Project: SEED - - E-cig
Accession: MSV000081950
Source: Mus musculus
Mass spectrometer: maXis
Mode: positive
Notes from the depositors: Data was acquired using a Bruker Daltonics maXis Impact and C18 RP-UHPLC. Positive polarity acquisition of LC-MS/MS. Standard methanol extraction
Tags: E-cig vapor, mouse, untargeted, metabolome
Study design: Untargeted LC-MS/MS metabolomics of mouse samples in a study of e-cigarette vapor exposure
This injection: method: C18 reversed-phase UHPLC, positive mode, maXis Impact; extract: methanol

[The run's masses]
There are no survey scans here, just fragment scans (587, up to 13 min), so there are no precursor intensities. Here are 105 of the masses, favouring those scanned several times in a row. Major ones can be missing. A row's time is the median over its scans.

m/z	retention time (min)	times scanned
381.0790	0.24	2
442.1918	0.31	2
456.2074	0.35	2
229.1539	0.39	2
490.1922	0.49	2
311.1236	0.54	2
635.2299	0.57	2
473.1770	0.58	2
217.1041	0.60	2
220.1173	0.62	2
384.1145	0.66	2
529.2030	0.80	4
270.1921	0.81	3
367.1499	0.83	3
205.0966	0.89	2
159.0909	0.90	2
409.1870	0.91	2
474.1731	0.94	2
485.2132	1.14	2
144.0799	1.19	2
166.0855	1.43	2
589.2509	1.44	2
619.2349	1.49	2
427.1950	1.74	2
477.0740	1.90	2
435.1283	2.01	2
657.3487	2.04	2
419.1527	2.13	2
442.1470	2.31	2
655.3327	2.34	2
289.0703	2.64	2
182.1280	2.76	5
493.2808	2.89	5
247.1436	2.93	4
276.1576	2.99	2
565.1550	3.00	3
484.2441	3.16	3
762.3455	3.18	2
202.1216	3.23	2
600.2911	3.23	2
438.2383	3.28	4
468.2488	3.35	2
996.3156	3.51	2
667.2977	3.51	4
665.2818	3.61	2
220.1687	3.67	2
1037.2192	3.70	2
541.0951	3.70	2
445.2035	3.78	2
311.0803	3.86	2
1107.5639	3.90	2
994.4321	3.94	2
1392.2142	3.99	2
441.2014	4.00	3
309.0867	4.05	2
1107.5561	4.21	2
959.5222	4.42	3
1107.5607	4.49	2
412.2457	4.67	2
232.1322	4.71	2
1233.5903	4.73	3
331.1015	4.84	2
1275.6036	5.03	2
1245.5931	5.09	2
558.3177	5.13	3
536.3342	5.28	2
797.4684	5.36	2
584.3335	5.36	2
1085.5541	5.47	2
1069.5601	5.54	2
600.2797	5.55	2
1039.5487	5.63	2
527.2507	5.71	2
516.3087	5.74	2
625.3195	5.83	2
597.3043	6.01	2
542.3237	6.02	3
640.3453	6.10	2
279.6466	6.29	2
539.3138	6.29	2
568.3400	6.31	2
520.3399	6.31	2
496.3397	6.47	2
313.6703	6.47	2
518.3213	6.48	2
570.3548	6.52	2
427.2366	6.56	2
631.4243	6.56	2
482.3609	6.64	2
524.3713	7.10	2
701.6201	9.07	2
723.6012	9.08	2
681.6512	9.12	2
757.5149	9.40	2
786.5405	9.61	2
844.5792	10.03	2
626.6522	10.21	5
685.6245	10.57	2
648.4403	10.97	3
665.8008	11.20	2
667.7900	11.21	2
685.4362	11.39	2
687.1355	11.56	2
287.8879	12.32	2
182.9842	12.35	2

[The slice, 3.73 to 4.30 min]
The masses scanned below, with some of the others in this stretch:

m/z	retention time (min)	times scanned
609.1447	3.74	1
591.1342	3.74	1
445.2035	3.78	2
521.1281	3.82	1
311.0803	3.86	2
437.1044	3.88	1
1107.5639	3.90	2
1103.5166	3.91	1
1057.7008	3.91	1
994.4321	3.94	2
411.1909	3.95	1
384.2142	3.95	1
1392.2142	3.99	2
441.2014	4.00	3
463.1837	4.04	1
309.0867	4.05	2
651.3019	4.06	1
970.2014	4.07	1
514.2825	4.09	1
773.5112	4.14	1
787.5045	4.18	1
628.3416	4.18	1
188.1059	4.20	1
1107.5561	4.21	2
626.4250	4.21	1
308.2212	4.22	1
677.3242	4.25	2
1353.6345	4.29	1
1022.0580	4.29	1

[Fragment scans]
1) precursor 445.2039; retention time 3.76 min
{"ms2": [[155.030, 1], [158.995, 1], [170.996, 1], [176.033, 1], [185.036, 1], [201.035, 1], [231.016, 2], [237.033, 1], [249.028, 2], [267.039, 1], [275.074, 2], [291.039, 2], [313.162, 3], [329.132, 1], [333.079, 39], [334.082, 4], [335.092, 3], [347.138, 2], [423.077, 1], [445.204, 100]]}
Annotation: Tentatively 1-Octen-3-yl primeveroside, C=CC(CCCCC)OC1OC(COC2OCC(O)C(O)C2O)C(O)C(O)C1O or a related isomer (C19H34O10, [M+Na]+). Confidence 0.62. Likely class: Fatty Acyls.
Annotated peaks: 445.204 C19H34NaO10+ (precursor); 335.092 C11H20NaO10+ loss of C8H14; 333.079 C11H18NaO10+ loss of C8H16
Candidates for C19H34O10 [M+Na]+, with the chance of each: 1-Octen-3-yl primeveroside, C=CC(CCCCC)OC1OC(COC2OCC(O)C(O)C2O)C(O)C(O)C1O (0.33); none of these (0.67)

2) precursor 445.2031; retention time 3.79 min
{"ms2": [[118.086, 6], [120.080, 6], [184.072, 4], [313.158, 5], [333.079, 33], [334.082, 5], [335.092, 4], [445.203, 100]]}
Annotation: Precursor loses C5H8O4 to 313.158. Fragments with one fitting formula: 120.080 C8H10N+, 118.086 C5H12NO2+. Often a marker: 120.080 (phenylalanine immonium); isomers are possible.

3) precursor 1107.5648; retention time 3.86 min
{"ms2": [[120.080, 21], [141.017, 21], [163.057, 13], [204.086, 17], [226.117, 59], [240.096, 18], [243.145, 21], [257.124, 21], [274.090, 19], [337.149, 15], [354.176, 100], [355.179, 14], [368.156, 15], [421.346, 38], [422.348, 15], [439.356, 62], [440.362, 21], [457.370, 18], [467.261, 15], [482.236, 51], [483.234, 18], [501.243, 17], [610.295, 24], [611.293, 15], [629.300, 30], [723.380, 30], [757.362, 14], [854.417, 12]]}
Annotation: Fragments with one fitting formula: 120.080 C8H10N+. Often a marker: 120.080 (phenylalanine immonium); isomers are possible.

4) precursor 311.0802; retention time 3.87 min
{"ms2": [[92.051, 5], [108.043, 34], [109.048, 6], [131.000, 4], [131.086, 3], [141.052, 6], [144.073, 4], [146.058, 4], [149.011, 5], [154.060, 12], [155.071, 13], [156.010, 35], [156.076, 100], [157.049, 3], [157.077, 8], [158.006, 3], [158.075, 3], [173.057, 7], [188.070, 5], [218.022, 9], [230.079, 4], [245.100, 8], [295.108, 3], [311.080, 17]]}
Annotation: [M+H]+ of C12H14N4O4S, probably Sulfadimethoxine, COc1cc(NS(=O)(=O)c2ccc(N)cc2)nc(OC)n1. Confidence 0.77. Likely class: Benzene and substituted derivatives.
Annotated peaks: 311.080 C12H15N4O4S+ (precursor); 218.022 C6H8N3O4S+ loss of C6H7N; 188.070 C11H10NO2+ loss of CH5N3O2S; 156.076 C6H10N3O2+ loss of C6H5NO2S; 156.010 C6H6NO2S+ loss of C6H9N3O2; 154.060 C6H8N3O2+ loss of C6H7NO2S; 92.051 C3H10NS+
Candidates for C12H14N4O4S [M+H]+, with the chance of each: Sulfadimethoxine, COc1cc(NS(=O)(=O)c2ccc(N)cc2)nc(OC)n1 (0.77); sulphamoprine, COc1cc(OC)nc(NS(=O)(=O)c2ccc(N)cc2)n1 (0.09); Sulfadoxine, COc1ncnc(NS(=O)(=O)c2ccc(N)cc2)c1OC (0.05); none of these (0.09)

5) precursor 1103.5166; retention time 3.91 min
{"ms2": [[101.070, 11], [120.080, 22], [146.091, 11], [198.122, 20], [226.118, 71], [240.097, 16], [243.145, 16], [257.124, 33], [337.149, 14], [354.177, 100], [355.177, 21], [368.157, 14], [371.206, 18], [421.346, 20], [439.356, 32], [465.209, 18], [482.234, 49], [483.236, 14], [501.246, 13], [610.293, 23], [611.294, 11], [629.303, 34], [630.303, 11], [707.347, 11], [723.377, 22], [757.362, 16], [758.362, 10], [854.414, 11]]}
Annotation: Fragments with one fitting formula: 146.091 C5H12N3O2+, 120.080 C8H10N+, 101.070 C4H9N2O+. Often a marker: 120.080 (phenylalanine immonium); isomers are possible.

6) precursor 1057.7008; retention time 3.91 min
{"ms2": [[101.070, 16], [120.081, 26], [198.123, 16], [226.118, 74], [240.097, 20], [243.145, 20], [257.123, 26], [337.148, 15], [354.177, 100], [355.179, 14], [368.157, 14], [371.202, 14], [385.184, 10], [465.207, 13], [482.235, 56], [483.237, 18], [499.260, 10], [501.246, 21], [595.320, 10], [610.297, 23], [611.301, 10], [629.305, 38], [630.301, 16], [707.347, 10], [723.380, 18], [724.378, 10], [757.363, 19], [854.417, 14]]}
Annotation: Fragments with one fitting formula: 120.081 C8H10N+, 101.070 C4H9N2O+. Often a marker: 120.081 (phenylalanine immonium); isomers are possible.

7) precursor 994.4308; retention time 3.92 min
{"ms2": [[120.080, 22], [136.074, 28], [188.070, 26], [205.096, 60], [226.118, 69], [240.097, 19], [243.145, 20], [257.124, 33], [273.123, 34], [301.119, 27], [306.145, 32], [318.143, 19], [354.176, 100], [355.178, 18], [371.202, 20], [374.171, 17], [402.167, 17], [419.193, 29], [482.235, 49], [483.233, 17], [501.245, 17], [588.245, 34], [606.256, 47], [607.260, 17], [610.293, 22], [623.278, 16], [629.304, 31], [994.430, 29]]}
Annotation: Fragments with one fitting formula: 120.080 C8H10N+. Often a marker: 120.080 (phenylalanine immonium); isomers are possible.

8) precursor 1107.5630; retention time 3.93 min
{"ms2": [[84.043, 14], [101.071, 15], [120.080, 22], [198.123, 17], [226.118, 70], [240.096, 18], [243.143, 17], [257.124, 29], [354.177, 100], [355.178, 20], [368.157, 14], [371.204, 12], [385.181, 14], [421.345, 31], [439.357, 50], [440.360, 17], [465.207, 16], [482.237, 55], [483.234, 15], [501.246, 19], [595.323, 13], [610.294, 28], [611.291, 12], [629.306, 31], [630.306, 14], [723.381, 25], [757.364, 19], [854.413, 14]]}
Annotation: Fragments with one fitting formula: 120.080 C8H10N+, 101.071 C4H9N2O+. Often a marker: 120.080 (phenylalanine immonium); isomers are possible.

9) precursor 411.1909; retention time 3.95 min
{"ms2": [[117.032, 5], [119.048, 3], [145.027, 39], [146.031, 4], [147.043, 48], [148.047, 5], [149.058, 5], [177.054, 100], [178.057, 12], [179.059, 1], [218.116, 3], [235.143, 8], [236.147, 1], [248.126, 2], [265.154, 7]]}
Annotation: [M+H]+ of C23H26N2O5, probably COc1cc(C=CC(=O)NCCCCNC(=O)C=Cc2ccc(O)cc2)ccc1O. Confidence 0.72.
Annotated peaks: 265.154 C14H21N2O3+ loss of C9H6O2; 235.143 C13H19N2O2+ loss of C10H8O3; 177.054 C10H9O3+ feruloyl acylium; 149.058 C9H9O2+; 147.043 C9H7O2+ coumaroyl acylium; 145.027 C9H5O2+; 117.032 C8H5O+
Candidates for C23H26N2O5 [M+H]+, with the chance of each: COc1cc(C=CC(=O)NCCCCNC(=O)C=Cc2ccc(O)cc2)ccc1O (0.72); Coumaroyl feruloylputrescine, COc1cc(C=CC(=O)N(CCCCN)C(=O)C=Cc2ccc(O)cc2)ccc1O (0.04); none of these (0.24)

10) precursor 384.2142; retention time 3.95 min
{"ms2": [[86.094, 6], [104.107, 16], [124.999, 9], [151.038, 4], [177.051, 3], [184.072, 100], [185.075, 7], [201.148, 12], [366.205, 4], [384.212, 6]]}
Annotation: Tentatively the lipid LPC 8:0 (C16H34NO7P, [M+H]+). Confidence 0.60.
Annotated peaks: 384.212 C16H35NO7P+ (precursor); 201.148 C11H21O3+ loss of C5H14NO4P; 184.072 C5H15NO4P+; 151.038 C8H7O3+; 124.999 C2H6O4P+; 104.107 C5H14NO+

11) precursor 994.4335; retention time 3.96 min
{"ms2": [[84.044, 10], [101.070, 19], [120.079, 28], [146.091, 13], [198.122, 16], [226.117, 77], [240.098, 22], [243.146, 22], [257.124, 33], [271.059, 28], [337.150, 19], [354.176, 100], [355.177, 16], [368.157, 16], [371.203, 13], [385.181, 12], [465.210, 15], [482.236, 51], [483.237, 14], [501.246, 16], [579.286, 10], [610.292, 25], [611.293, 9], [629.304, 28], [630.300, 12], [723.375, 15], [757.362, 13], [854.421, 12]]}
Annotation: Fragments with one fitting formula: 146.091 C5H12N3O2+, 101.070 C4H9N2O+, 84.044 C4H6NO+.

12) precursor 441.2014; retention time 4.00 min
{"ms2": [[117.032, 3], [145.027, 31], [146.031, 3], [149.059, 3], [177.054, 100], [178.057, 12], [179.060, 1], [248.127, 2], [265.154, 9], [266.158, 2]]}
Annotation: Formula C24H28N2O6, ion [M+H]+. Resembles Diferuloyl putrescine (COc1cc(C=CC(=O)NCCCCNC(=O)C=Cc2ccc(O)c(OC)c2)ccc1O) but not peak for peak; possibly an isomer.
Annotated peaks: 265.154 C14H21N2O3+ loss of C10H8O3; 248.127 C14H18NO3+ loss of C10H11NO3; 177.054 C10H9O3+; 149.059 C9H9O2+; 145.027 C9H5O2+; 117.032 C8H5O+

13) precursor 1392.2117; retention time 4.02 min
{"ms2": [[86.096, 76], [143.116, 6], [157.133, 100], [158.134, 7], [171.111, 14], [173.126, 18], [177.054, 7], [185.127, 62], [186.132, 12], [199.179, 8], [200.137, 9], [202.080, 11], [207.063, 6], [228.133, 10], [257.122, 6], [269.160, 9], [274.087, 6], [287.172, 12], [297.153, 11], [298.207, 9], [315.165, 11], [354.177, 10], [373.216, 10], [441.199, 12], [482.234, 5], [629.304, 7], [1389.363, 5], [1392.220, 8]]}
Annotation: Fragments with one fitting formula: 157.133 C8H17N2O+, 86.096 C5H12N+.

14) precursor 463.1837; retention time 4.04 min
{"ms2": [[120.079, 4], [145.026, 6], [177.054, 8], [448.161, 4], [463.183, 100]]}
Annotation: Appears at about the same time as scan 12, and the two masses fit one molecule, C24H28N2O6, as [M+H]+ there and [M+Na]+ here. Tentatively Diferuloyl putrescine, COc1cc(C=CC(=O)NCCCCNC(=O)C=Cc2ccc(O)c(OC)c2)ccc1O (C24H28N2O6, [M+Na]+). Confidence 0.66. Likely class: Cinnamic acids and derivatives. A better scan would help confirm this.
Annotated peaks: 463.183 C24H28N2NaO6+ (precursor); 177.054 C10H9O3+; 120.079 C8H10N+
Candidates for C24H28N2O6 [M+Na]+, with the chance of each: Diferuloyl putrescine, COc1cc(C=CC(=O)NCCCCNC(=O)C=Cc2ccc(O)c(OC)c2)ccc1O (0.66); COc1ccc(C=CC(=O)NCCCCNC(=O)C=Cc2ccc(OC)c(O)c2)cc1O (0.06); none of these (0.28)

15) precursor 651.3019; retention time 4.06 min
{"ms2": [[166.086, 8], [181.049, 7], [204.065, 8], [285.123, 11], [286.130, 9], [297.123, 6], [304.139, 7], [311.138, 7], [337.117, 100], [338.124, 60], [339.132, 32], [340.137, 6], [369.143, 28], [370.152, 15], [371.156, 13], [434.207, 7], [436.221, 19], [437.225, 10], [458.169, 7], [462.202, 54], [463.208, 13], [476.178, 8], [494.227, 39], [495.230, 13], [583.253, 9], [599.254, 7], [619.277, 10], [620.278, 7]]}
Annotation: Best ion formula, uncertain: C34H43N4O9+. Confidence 0.54.
Annotated peaks: 583.253 C33H35N4O6+; 476.178 C26H26N3O6+ loss of C8H17NO3; 458.169 C26H24N3O5+ loss of C8H19NO4; 437.225 C22H33N2O7+; 436.221 C25H30N3O4+; 434.207 C25H28N3O4+; 370.152 C23H20N3O2+; 369.143 C20H21N2O5+; 339.132 C19H19N2O4+; 338.124 C19H18N2O4+•; 337.117 C19H17N2O4+; 311.138 C18H19N2O3+; 304.139 C13H22NO7+; 297.123 C17H17N2O3+; 285.123 C16H17N2O3+; 204.065 C11H10NO3+; 166.086 C9H12NO2+

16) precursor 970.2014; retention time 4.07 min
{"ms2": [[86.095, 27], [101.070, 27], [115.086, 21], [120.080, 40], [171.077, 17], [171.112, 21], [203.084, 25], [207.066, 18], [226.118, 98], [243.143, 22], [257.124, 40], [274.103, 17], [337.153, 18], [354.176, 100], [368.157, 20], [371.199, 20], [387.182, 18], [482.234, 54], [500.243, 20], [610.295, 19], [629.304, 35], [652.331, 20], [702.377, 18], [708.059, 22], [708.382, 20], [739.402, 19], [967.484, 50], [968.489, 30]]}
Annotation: Fragments with one fitting formula: 120.080 C8H10N+, 115.086 C5H11N2O+, 101.070 C4H9N2O+, 86.095 C5H12N+. Often a marker: 120.080 (phenylalanine immonium), 86.095 (leucine or isoleucine immonium); isomers are possible.

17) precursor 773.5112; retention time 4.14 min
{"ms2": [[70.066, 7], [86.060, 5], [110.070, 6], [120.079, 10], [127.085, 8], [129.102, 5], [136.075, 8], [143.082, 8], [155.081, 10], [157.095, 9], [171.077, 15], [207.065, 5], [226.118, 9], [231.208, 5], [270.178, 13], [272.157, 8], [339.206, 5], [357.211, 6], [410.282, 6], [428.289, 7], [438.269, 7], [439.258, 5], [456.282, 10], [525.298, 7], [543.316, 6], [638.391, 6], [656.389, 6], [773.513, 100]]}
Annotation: Fragments with one fitting formula: 110.070 C5H8N3+, 86.060 C4H8NO+, 70.066 C4H8N+. Often a marker: 110.070 (histidine immonium), 70.066 (proline immonium); isomers are possible.

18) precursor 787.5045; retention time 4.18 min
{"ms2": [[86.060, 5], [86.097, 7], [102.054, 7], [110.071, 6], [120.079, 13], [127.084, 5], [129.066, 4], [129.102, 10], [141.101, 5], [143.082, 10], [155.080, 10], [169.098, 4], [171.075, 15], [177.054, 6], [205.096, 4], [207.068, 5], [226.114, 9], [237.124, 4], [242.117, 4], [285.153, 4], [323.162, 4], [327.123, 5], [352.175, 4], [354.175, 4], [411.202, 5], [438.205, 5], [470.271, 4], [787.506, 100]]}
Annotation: Fragments with one fitting formula: 171.075 C7H11N2O3+, 120.079 C8H10N+, 102.054 C4H8NO2+, 86.097 C5H12N+, 86.060 C4H8NO+. Often a marker: 120.079 (phenylalanine immonium), 86.097 (leucine or isoleucine immonium); isomers are possible.

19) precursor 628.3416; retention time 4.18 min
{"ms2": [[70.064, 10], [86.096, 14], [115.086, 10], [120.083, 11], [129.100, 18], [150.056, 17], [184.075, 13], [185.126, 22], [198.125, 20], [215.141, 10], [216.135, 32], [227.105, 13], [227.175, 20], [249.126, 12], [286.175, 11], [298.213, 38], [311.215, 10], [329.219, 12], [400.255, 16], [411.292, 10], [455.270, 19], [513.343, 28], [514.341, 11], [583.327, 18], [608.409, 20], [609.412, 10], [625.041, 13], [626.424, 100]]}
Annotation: Fragments with one fitting formula: 115.086 C5H11N2O+, 86.096 C5H12N+, 70.064 C4H8N+.

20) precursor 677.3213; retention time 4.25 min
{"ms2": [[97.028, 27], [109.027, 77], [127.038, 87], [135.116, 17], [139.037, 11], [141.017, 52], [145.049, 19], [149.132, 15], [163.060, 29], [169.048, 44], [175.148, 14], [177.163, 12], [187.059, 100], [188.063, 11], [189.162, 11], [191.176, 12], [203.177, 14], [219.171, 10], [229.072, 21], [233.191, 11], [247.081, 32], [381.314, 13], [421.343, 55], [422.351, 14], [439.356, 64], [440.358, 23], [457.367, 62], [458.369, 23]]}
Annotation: Fragments with one fitting formula: 149.132 C11H17+, 135.116 C10H15+.

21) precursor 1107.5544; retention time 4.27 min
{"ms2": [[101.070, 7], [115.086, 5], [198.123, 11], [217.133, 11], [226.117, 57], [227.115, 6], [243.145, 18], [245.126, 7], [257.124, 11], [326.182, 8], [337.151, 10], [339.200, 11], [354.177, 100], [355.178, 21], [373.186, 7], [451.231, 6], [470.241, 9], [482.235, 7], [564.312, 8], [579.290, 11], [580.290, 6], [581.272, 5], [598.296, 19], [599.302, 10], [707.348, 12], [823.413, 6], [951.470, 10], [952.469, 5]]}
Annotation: Composition C53H87O24+; not identified further. A better scan would help confirm this. Some main peaks are unassigned, so the spectrum may be mixed.

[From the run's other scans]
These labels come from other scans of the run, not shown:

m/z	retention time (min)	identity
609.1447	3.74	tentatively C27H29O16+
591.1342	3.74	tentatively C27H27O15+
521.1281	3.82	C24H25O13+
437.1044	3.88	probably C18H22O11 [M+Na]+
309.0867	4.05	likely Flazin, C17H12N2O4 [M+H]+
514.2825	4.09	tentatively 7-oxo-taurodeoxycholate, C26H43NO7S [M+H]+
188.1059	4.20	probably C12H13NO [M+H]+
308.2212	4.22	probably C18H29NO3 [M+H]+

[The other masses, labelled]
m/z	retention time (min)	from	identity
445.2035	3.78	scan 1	tentatively 1-Octen-3-yl primeveroside or an isomer, C19H34O10 [M+Na]+
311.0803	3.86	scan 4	likely Sulfadimethoxine, C12H14N4O4S [M+H]+, often an added standard
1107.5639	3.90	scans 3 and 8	not assigned
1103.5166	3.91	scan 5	not assigned
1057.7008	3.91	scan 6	not assigned
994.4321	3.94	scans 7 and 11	not assigned
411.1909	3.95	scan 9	likely COc1cc(C=CC(=O)NCCCCNC(=O)C=Cc2ccc(O)cc2)ccc1O, C23H26N2O5 [M+H]+
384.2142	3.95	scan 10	tentatively LPC 8:0, C16H34NO7P [M+H]+
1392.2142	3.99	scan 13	not assigned
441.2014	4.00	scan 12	tentatively Diferuloyl putrescine or an isomer, C24H28N2O6 [M+H]+
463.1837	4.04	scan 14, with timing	probably [M+Na]+ of the molecule that gives 441.2014 (tentatively Diferuloyl putrescine or an isomer)
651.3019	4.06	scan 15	tentatively C34H43N4O9+
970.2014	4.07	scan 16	not assigned
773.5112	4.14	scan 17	not assigned
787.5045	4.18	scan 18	not assigned
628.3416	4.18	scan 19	not assigned
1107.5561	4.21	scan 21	probably C53H87O24+ (the spectrum may be mixed)
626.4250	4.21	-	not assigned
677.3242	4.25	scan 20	not assigned
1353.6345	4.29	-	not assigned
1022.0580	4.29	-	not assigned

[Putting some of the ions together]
- At 4.00 min, 2 masses probably come from one molecule, tentatively Diferuloyl putrescine or an isomer (C24H28N2O6): 441.2014 [M+H]+ and 463.1837 [M+Na]+.